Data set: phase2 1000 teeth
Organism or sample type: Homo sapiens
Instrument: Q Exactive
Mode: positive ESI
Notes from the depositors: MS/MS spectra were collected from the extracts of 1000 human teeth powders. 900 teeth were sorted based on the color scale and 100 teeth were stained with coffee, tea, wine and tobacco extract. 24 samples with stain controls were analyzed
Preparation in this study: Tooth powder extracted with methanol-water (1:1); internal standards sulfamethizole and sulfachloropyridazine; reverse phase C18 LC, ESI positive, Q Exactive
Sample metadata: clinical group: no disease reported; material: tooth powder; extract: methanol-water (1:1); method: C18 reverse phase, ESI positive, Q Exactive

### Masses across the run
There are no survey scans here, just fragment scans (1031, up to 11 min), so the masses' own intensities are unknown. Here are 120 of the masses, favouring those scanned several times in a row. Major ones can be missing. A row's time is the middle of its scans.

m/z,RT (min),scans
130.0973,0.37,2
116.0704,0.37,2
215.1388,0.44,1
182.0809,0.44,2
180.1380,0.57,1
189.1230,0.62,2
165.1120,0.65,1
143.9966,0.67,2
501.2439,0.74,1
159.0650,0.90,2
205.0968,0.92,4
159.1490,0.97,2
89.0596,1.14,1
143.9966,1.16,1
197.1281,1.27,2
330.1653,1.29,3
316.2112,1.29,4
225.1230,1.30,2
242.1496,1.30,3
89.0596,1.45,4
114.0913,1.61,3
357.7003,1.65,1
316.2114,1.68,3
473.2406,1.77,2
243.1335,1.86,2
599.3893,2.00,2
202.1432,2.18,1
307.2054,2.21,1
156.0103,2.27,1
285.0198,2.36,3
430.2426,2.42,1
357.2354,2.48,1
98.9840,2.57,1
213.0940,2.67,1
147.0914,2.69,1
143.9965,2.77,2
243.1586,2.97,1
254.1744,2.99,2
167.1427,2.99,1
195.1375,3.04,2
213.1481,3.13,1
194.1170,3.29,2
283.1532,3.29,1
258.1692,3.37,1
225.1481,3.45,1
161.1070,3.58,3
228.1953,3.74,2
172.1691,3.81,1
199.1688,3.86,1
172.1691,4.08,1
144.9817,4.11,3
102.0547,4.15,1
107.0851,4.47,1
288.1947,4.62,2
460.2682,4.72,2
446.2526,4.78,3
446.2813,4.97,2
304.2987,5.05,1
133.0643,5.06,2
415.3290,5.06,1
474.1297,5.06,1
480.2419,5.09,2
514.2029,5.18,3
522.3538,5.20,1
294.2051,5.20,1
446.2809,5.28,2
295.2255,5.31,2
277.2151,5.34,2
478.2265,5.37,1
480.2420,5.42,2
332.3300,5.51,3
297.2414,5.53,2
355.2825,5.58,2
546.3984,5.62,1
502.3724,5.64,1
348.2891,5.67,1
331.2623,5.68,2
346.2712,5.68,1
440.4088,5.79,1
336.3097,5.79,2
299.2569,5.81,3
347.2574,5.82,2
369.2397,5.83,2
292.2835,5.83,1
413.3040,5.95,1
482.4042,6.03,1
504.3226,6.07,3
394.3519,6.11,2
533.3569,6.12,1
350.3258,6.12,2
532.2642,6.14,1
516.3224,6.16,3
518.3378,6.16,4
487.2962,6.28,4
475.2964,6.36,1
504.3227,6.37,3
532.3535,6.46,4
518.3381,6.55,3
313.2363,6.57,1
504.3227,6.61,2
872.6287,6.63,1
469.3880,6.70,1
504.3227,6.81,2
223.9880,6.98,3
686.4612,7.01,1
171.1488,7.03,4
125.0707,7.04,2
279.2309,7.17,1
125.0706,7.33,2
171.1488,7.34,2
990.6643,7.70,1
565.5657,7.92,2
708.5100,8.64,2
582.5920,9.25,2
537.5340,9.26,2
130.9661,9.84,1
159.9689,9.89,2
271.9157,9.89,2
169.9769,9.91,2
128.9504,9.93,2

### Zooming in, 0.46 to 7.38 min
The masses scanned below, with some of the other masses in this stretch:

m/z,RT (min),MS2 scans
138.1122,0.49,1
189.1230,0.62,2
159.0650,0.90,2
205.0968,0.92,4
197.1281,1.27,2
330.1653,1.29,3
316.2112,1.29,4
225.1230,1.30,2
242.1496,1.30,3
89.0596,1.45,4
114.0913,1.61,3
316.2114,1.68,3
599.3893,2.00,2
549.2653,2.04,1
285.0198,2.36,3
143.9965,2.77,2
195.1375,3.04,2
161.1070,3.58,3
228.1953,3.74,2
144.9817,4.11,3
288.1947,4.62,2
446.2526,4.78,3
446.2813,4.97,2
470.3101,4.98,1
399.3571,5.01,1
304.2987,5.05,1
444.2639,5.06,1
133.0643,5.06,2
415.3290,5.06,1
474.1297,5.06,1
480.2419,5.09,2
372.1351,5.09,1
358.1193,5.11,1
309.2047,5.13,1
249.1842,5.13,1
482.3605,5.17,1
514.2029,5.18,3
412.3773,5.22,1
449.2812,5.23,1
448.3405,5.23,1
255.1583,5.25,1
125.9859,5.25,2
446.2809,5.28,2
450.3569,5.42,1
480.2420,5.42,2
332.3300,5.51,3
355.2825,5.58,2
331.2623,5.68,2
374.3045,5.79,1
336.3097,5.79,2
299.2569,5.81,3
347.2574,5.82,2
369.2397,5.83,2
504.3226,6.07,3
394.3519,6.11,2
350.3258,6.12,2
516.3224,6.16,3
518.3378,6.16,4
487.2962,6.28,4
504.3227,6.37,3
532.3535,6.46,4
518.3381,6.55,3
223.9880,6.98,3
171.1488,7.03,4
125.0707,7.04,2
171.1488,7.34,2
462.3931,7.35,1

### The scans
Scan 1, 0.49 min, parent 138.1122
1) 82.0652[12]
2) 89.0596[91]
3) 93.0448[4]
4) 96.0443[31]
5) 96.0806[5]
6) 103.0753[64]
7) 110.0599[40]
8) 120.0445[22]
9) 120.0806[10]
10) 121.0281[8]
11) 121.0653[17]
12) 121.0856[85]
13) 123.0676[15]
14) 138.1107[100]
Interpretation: Ion C5H16NO3+, likely [M+NH4]+ of C5H12O3; structure open. Confidence 0.95.
Peak assignments:
- 89.0596 = C4H9O2+
- 103.0753 = C5H11O2+ (loss of H2O + NH3)
- 121.0856 = C5H13O3+ (loss of NH3)
- 138.1107 = C5H16NO3+ (precursor)
Chance of each structure for C5H12O3 [M+NH4]+:
- 2-(2-Methoxyethoxy)ethanol, COCCOCCO 42%
- other 58%

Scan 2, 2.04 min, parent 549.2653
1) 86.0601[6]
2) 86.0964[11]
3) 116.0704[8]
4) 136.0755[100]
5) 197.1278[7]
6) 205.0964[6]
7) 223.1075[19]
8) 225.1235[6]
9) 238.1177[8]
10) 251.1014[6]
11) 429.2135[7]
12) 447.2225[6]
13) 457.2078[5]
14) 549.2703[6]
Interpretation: Ion C25H37N6O8+, likely [M+H]+ of C25H36N6O8; structure open. Confidence 0.90.
Peak assignments:
- 86.0601 = C4H8NO+
- 86.0964 = C5H12N+
- 116.0704 = C5H10NO2+
- 136.0755 = C8H10NO+
- 197.1278 = C10H17N2O2+
- 205.0964 = C11H13N2O2+
- 223.1075 = C11H15N2O3+
- 225.1235 = C11H17N2O3+
- 238.1177 = C11H16N3O3+
- 251.1014 = C12H15N2O4+
- 429.2135 = C22H29N4O5+ (loss of C3H8N2O3)
- 447.2225 = C22H31N4O6+ (loss of C3H6N2O2)
- 457.2078 = C23H29N4O6+ (loss of C2H8N2O2)
- 549.2703 = C25H37N6O8+ (precursor)

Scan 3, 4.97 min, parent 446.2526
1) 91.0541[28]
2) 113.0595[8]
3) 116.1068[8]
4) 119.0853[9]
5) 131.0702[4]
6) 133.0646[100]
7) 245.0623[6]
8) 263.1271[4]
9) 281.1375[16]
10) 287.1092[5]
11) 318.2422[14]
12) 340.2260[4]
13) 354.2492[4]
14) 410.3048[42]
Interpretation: Ion C25H36NO6+, likely [M+NH4]+ of C25H32O6; structure open. A better scan would help confirm this. Confidence 0.93.
Peak assignments:
- 91.0541 = C7H7+
- 113.0595 = C6H9O2+
- 119.0853 = C9H11+
- 131.0702 = C6H11O3+
- 133.0646 = C9H9O+
- 281.1375 = C15H21O5+ (loss of C10H15NO)
- 318.2422 = C20H32NO2+ (loss of C5H4O4)
- 340.2260 = C22H30NO2+ (loss of C3H6O4)
Chance of each structure for C25H32O6 [M+NH4]+:
- C=C(C)C(=O)OCC(O)COc1ccc(C(C)(C)c2ccc(OCC(C)O)cc2)cc1 (in silico) 14%
- C=C(C)C(=O)OCC(O)COc1ccc(C(C)(C)c2ccc(OCOCC)cc2)cc1 4%
- CC=CC(=O)OCC(O)COc1ccc(C(C)(C)c2ccc(OCC(C)O)cc2)cc1 (in silico) 3%
- other 79%

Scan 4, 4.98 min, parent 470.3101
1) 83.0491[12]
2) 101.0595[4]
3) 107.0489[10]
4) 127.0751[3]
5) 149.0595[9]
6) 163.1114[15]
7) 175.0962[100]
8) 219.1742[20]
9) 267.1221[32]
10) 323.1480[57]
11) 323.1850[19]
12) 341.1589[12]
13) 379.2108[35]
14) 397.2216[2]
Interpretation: Ion C25H44NO7+, likely [M+NH4]+ of C25H40O7; structure open. Confidence 0.84.
Peak assignments:
- 83.0491 = C5H7O+
- 101.0595 = C5H9O2+
- 107.0489 = C7H7O+
- 149.0595 = C9H9O2+
- 163.1114 = C11H15O+
- 175.0962 = C8H15O4+
- 219.1742 = C15H23O+
- 267.1221 = C14H19O5+
- 323.1850 = C18H27O5+ (loss of C7H17NO2)
- 341.1589 = C17H25O7+ (loss of C8H19N)
Chance of each structure for C25H40O7 [M+NH4]+:
- CCC(=O)OCC(CO)(CO)COC(=O)CCc1cc(C(C)(C)C)c(O)c(C(C)(C)C)c1 (in silico) 20%
- other 80%

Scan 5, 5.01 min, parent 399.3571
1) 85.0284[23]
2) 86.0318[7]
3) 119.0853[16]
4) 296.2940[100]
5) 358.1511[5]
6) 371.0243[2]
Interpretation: Tentatively pendecamaine, CCCCCCCCCCCCCCCC(=O)NCCC[N+](C)(C)CC(=O)[O-] or a related isomer (C23H46N2O3, [M+H]+). Confidence 0.69.
Peak assignments:
- 85.0284 = C4H5O2+
- 119.0853 = C9H11+
- 296.2940 = C19H38NO+ (loss of C4H9NO2)

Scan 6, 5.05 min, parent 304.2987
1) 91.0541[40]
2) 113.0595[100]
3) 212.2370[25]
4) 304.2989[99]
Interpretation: The ion is C21H38N+.

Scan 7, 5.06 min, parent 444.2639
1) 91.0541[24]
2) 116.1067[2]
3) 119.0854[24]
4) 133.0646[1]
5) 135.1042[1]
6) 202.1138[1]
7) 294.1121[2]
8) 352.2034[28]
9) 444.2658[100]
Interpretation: By mass alone: 119.0854 C9H11+, 116.1067 C6H14NO+, 91.0541 C7H7+. Often a marker: 91.0541 (benzyl or tropylium); isomers are possible.

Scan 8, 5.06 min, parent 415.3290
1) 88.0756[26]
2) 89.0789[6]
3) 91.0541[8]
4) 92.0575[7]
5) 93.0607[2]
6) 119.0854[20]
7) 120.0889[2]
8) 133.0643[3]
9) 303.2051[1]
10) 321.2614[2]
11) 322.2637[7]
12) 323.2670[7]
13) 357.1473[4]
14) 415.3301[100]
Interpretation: By mass alone: 119.0854 C9H11+, 91.0541 C7H7+, 88.0756 C4H10NO+. Often a marker: 91.0541 (benzyl or tropylium); isomers are possible. Ranked ion formulas (unconfirmed): C26H43N2O2+ 0.16.

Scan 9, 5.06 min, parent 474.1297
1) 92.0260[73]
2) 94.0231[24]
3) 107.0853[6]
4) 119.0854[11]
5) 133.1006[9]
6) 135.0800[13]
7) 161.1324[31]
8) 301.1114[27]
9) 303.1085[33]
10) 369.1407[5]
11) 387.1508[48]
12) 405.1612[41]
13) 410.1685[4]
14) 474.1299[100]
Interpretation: By mass alone: 161.1324 C12H17+, 135.0800 C9H11O+, 133.1006 C10H13+, 119.0854 C9H11+, 107.0853 C8H11+.

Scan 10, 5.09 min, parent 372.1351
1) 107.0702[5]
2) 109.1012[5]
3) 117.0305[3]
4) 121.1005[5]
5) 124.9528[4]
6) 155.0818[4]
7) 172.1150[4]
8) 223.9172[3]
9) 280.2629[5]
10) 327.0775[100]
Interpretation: Neutral losses: C2H7N to 327.0775. By mass alone: 107.0702 C4H11O3+.

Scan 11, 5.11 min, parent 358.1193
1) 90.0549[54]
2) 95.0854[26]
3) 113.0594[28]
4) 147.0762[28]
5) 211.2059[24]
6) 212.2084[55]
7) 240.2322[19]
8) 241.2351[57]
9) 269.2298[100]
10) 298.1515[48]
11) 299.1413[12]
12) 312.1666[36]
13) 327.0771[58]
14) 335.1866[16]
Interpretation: Neutral losses: CH5N to 327.0771. By mass alone: 147.0762 C5H11N2O3+, 113.0594 C6H9O2+, 95.0854 C7H11+, 90.0549 C3H8NO2+.

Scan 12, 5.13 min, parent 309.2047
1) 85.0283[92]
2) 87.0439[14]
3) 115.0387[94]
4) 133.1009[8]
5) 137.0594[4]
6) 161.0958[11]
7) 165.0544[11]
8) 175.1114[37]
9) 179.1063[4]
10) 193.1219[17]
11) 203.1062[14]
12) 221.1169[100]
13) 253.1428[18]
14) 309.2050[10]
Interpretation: Ion C18H29O4+, likely [M+H]+ of C18H28O4; structure open. Confidence 0.84.
Peak assignments:
- 85.0283 = C4H5O2+
- 87.0439 = C4H7O2+
- 115.0387 = C5H7O3+ (loss of C13H22O)
- 133.1009 = C10H13+ (loss of C8H16O4)
- 161.0958 = C11H13O+ (loss of C7H16O3)
- 165.0544 = C9H9O3+ (loss of C9H20O)
- 175.1114 = C12H15O+ (loss of C6H14O3)
- 179.1063 = C11H15O2+ (loss of C7H14O2)
- 193.1219 = C12H17O2+ (loss of C6H12O2)
- 221.1169 = C13H17O3+ (loss of C5H12O)
- 253.1428 = C14H21O4+ (loss of C4H8)
- 309.2050 = C18H29O4+ (precursor)

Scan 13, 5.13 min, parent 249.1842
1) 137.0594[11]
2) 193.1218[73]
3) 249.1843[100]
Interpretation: Likely 3',5'-Bis(tert-butyl)-4'-hydroxyacetophenone, CC(=O)c1cc(C(C)(C)C)c(O)c(C(C)(C)C)c1 (C16H24O2, [M+H]+). Confidence 0.86.
Peak assignments:
- 137.0594 = C8H9O2+ (loss of C8H16)
- 193.1218 = C12H17O2+ (piece *c1cc(C(C)=O)cc(C(C)(C)C)c1O)
- 249.1843 = C16H25O2+ (precursor)
Chance of each structure for C16H24O2 [M+H]+:
- 3',5'-Bis(tert-butyl)-4'-hydroxyacetophenone, CC(=O)c1cc(C(C)(C)C)c(O)c(C(C)(C)C)c1 86%
- 1-(3,5-dibutyl-4-hydroxyphenyl)ethanone, CCCCc1cc(C(C)=O)cc(CCCC)c1O 4%
- other 10%

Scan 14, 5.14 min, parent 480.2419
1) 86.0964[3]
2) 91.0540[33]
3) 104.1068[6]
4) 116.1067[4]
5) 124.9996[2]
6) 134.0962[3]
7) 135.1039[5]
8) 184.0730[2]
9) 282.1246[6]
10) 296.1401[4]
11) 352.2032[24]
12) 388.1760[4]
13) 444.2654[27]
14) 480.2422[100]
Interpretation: Neutral losses: HCl to 444.2654. By mass alone: 134.0962 C9H12N+, 116.1067 C6H14NO+, 104.1068 C5H14NO+, 91.0540 C7H7+, 86.0964 C5H12N+. Often a marker: 104.1068 (choline), 91.0540 (benzyl or tropylium); isomers are possible.

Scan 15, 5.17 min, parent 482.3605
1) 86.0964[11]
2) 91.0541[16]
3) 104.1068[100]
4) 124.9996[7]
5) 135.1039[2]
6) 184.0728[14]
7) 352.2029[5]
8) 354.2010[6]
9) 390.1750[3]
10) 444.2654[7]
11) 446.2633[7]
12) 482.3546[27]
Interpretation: Probably LPC O-16:0, C24H52NO6P, as [M+H]+. Confidence 0.81.
Peak assignments:
- 86.0964 = C5H12N+
- 91.0541 = C7H7+
- 104.1068 = C5H14NO+
- 124.9996 = C2H6O4P+
- 184.0728 = C5H15NO4P+
- 482.3546 = C24H53NO6P+ (precursor)

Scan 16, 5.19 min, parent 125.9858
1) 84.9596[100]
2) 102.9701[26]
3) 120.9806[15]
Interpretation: Probably not a sample metabolite as such: calcium adduct ion, CaC3H4NO2+. Confidence 0.65.

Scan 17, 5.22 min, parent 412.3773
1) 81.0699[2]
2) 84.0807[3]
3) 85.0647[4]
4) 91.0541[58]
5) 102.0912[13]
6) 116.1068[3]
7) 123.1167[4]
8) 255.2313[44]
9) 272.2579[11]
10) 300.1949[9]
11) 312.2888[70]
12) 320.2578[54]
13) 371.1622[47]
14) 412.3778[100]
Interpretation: Ion C25H50NO3+, likely [M+H]+ of C25H49NO3; structure open. A better scan would help confirm this. Confidence 0.84.
Peak assignments:
- 84.0807 = C5H10N+
- 85.0647 = C5H9O+
- 91.0541 = C7H7+
- 102.0912 = C5H12NO+
- 116.1068 = C6H14NO+
- 123.1167 = C9H15+
- 255.2313 = C16H31O2+ (loss of C9H19NO)
- 272.2579 = C16H34NO2+ (loss of C9H16O)
- 312.2888 = C19H38NO2+ (loss of C6H12O)
- 412.3778 = C25H50NO3+ (precursor)
Chance of each structure for C25H49NO3 [M+H]+:
- CCCCCCCCCCCCCC(=O)OCCN1C(C)(C)CC(O)CC1(C)C (in silico) 16%
- other 84%

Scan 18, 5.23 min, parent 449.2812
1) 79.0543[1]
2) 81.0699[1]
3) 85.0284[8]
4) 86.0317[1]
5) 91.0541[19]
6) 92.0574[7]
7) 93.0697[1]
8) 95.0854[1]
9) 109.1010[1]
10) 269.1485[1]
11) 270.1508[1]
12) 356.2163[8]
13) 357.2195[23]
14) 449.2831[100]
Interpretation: By mass alone: 95.0854 C7H11+, 91.0541 C7H7+, 85.0284 C4H5O2+, 81.0699 C6H9+. Often a marker: 91.0541 (benzyl or tropylium); isomers are possible. Ranked ion formulas (unconfirmed): C25H41N2O3S+ 0.19.

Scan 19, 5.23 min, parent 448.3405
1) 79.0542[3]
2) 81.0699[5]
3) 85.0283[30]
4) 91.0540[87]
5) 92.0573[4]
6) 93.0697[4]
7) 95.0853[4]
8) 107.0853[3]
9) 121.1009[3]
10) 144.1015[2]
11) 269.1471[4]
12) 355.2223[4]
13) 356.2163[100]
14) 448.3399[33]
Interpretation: Ion formula probably C27H46NO4+. Confidence 0.62.
Peak assignments:
- 81.0699 = C6H9+
- 85.0283 = C4H5O2+
- 91.0540 = C7H7+
- 93.0697 = C7H9+
- 95.0853 = C7H11+
- 448.3399 = C27H46NO4+ (precursor)

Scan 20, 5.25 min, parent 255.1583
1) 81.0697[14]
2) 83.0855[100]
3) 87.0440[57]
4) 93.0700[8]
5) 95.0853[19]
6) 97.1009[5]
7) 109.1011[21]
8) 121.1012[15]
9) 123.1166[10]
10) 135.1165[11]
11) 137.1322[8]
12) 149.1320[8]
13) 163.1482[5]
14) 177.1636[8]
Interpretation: Ion C14H23O4+, likely [M+H]+ of C14H22O4; structure open. Confidence 0.86.
Peak assignments:
- 81.0697 = C6H9+ (loss of C8H14O4)
- 83.0855 = C6H11+ (loss of C8H12O4)
- 87.0440 = C4H7O2+ (loss of C10H16O2)
- 93.0700 = C7H9+ (loss of C7H14O4)
- 95.0853 = C7H11+ (loss of C7H12O4)
- 97.1009 = C7H13+ (loss of C7H10O4)
- 109.1011 = C8H13+ (loss of C6H10O4)
- 121.1012 = C9H13+ (loss of C5H10O4)
- 123.1166 = C9H15+ (loss of C5H8O4)
- 135.1165 = C10H15+ (loss of C4H8O4)
- 137.1322 = C10H17+ (loss of C4H6O4)
- 149.1320 = C11H17+ (loss of C3H6O4)
- 163.1482 = C12H19+ (loss of C2H4O4)
- 177.1636 = C13H21+ (loss of CH2O4)
Chance of each structure for C14H22O4 [M+H]+:
- 6-(2-methylprop-2-enoyloxy)hexyl 2-methylprop-2-enoate, C=C(C)C(=O)OCCCCCCOC(=O)C(=C)C 47%
- 6-but-2-enoyloxyhexyl but-2-enoate, CC=CC(=O)OCCCCCCOC(=O)C=CC 13%
- C=C(C)C(=O)OCCC(C)CCOC(=O)C(=C)C 4%
- other 36%

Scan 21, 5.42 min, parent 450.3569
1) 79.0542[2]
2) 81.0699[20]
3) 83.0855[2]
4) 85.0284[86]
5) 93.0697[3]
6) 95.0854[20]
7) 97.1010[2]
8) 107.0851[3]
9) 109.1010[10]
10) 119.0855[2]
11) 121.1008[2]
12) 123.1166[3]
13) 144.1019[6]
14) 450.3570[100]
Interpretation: Fragments are those of a acylcarnitine. Mass fits CAR 20:3, C27H47NO4, as [M+H]+.
Peak assignments:
- 81.0699 = C6H9+
- 85.0284 = C4H5O2+
- 95.0854 = C7H11+
- 109.1010 = C8H13+
- 144.1019 = C7H14NO2+
- 450.3570 = C27H48NO4+ (precursor)

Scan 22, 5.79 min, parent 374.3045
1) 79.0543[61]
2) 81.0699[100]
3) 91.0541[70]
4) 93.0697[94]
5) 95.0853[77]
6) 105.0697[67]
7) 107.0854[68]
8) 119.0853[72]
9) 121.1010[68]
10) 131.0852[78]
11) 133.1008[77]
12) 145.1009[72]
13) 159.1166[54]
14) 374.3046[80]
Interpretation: The ion is C24H40NO2+. Confidence 0.99.
Peak assignments:
- 79.0543 = C6H7+
- 81.0699 = C6H9+
- 91.0541 = C7H7+
- 93.0697 = C7H9+
- 95.0853 = C7H11+
- 105.0697 = C8H9+
- 107.0854 = C8H11+
- 119.0853 = C9H11+
- 121.1010 = C9H13+
- 131.0852 = C10H11+
- 133.1008 = C10H13+
- 145.1009 = C11H13+
- 159.1166 = C12H15+
- 374.3046 = C24H40NO2+ (precursor)

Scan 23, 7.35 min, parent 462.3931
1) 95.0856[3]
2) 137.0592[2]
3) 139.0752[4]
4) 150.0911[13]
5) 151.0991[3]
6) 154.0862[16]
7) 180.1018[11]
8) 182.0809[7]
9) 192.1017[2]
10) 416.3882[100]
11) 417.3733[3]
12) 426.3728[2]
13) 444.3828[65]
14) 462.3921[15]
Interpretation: The ion is C29H52NO3+. Confidence 0.97.
Peak assignments:
- 150.0911 = C9H12NO+
- 154.0862 = C8H12NO2+
- 180.1018 = C10H14NO2+
- 182.0809 = C9H12NO3+
- 416.3882 = C28H50NO+ (loss of CH2O2)
- 444.3828 = C29H50NO2+ (loss of H2O)
- 462.3921 = C29H52NO3+ (precursor)

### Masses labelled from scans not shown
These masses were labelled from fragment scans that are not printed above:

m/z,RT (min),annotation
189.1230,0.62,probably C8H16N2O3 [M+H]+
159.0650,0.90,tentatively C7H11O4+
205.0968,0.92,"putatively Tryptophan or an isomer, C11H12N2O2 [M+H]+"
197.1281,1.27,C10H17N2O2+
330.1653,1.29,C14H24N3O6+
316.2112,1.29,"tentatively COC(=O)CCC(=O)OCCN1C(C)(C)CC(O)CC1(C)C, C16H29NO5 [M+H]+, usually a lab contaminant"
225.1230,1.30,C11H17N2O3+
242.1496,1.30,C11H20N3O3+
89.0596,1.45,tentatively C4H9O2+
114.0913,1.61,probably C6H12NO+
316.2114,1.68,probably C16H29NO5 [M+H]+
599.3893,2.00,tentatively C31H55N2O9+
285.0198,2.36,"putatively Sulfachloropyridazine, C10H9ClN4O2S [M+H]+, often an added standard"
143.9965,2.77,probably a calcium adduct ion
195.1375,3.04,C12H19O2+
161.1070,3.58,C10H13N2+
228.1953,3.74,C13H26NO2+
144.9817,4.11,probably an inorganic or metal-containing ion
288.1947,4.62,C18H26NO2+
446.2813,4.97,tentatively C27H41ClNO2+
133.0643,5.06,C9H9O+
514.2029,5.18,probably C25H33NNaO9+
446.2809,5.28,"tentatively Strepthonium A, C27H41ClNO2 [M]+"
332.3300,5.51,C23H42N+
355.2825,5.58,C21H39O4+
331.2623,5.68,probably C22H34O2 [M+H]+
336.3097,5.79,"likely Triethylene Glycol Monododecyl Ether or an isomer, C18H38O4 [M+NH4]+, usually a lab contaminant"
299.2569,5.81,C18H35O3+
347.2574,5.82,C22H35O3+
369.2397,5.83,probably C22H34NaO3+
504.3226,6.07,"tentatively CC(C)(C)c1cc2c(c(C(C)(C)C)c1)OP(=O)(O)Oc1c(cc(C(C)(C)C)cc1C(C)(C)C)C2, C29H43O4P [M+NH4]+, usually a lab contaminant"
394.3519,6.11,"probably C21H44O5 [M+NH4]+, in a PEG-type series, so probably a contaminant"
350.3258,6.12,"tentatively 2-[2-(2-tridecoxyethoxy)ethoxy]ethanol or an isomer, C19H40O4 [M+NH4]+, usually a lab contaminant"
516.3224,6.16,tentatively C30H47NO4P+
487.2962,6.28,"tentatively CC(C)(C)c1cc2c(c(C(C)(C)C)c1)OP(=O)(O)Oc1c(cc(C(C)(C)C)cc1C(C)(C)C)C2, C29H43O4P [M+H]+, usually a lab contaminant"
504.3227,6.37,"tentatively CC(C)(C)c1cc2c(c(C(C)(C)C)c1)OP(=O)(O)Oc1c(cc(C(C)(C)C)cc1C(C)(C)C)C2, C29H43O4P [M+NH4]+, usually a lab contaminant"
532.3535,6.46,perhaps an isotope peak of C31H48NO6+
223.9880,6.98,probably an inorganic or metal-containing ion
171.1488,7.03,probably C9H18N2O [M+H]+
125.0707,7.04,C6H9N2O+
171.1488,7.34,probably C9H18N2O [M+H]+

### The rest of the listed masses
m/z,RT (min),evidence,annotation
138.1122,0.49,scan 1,probably C5H12O3 [M+NH4]+
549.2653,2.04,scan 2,probably C25H36N6O8 [M+H]+
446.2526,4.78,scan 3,probably C25H32O6 [M+NH4]+
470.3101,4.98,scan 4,probably C25H40O7 [M+NH4]+
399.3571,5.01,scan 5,"tentatively pendecamaine or an isomer, C23H46N2O3 [M+H]+, usually a lab contaminant"
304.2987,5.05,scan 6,probably C21H38N+
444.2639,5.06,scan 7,not assigned
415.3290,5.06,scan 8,not assigned
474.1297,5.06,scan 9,not assigned
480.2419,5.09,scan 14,not assigned
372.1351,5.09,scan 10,not assigned
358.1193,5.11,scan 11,not assigned
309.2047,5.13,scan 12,probably C18H28O4 [M+H]+
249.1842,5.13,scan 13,"likely 3',5'-Bis(tert-butyl)-4'-hydroxyacetophenone, C16H24O2 [M+H]+, usually a lab contaminant"
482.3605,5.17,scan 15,"likely LPC O-16:0, C24H52NO6P [M+H]+"
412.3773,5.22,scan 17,probably C25H49NO3 [M+H]+
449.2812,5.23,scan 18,not assigned
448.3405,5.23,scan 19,tentatively C27H46NO4+
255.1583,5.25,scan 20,probably C14H22O4 [M+H]+
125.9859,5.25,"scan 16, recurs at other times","probably a calcium adduct ion (perhaps background, or a peak's tail)"
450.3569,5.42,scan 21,"CAR 20:3, C27H47NO4 [M+H]+"
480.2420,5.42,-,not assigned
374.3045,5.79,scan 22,C24H40NO2+
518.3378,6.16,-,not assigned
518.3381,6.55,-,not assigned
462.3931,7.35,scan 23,C29H52NO3+